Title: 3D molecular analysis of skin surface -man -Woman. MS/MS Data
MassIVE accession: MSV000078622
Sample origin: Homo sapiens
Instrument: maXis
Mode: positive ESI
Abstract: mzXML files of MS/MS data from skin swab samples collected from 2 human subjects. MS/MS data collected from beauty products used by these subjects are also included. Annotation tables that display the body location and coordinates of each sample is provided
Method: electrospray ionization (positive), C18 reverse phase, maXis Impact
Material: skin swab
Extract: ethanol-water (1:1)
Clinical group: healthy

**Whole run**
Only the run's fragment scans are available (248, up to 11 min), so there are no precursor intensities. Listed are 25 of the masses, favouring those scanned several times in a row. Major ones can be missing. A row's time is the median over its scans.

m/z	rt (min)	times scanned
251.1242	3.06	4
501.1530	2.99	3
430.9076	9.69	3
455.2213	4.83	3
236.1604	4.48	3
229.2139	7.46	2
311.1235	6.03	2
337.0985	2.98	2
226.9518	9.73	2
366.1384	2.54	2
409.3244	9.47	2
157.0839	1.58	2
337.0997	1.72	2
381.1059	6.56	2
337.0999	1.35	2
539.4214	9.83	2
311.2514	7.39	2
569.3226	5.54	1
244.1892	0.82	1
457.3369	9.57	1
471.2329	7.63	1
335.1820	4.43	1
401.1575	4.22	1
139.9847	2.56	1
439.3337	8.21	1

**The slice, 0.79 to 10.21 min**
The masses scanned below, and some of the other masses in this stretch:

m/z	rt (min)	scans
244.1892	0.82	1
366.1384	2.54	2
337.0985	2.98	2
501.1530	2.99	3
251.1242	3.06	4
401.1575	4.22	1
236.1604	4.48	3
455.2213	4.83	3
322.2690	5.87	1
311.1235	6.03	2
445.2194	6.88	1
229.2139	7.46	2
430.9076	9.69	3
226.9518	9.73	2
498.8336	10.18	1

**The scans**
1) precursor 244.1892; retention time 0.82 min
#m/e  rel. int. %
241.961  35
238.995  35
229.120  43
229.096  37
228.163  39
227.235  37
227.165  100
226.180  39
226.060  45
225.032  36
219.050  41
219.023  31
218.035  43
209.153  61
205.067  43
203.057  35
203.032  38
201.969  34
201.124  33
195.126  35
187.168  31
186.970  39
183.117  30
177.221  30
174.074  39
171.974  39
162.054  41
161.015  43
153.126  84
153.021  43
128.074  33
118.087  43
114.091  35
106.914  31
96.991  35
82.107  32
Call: Ion formula probably C13H26NO3+. Some main peaks are unassigned, so the spectrum may be mixed.

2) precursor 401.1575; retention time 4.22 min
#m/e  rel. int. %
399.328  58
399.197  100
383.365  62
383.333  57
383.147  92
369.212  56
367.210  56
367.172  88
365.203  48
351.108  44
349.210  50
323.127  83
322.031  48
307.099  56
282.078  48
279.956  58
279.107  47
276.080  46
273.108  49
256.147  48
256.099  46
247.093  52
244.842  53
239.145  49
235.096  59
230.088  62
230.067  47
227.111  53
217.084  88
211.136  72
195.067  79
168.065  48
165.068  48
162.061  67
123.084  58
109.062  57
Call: Ion formula probably C20H26NaO7+. Some main peaks are unassigned, so the spectrum may be mixed.

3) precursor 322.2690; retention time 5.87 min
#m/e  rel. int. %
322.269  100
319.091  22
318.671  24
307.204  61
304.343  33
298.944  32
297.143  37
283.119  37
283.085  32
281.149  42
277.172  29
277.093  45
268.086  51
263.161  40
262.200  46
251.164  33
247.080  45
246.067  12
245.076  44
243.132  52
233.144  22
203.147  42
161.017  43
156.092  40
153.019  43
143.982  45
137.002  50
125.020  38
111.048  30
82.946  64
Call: Ion formula probably C18H37NNaO2+. This ion alone may not settle the call. Some main peaks are unassigned, so the spectrum may be mixed.

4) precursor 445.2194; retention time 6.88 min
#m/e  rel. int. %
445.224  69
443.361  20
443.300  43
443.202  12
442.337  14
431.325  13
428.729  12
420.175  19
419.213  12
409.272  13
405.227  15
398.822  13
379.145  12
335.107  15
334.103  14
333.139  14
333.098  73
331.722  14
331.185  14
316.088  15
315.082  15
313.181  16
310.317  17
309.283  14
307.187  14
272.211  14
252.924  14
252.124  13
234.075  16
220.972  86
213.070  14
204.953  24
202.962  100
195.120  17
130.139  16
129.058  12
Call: [M+Na]+ of C20H38O7S; best candidate, uncertain: Docusate, CCCCC(CC)COC(=O)CC(C(=O)OCC(CC)CCCC)S(=O)(=O)O.

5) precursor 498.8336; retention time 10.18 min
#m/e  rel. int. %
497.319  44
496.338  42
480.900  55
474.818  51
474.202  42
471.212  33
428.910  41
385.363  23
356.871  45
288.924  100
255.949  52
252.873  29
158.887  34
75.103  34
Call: Reads as inorganic or metal-containing ion.

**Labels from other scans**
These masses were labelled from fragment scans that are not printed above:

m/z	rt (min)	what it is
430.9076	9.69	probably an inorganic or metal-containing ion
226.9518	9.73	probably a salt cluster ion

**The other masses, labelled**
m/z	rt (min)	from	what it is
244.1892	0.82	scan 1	tentatively C13H26NO3+ (the spectrum may be mixed)
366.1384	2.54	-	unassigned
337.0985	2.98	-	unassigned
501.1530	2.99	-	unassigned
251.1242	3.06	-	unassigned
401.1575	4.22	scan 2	tentatively C20H26NaO7+ (the spectrum may be mixed)
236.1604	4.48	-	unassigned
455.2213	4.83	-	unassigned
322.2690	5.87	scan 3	tentatively C18H37NNaO2+ (the spectrum may be mixed)
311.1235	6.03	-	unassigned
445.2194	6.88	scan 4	tentatively Docusate, C20H38O7S [M+Na]+, usually a lab contaminant
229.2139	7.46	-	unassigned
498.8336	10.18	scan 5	probably an inorganic or metal-containing ion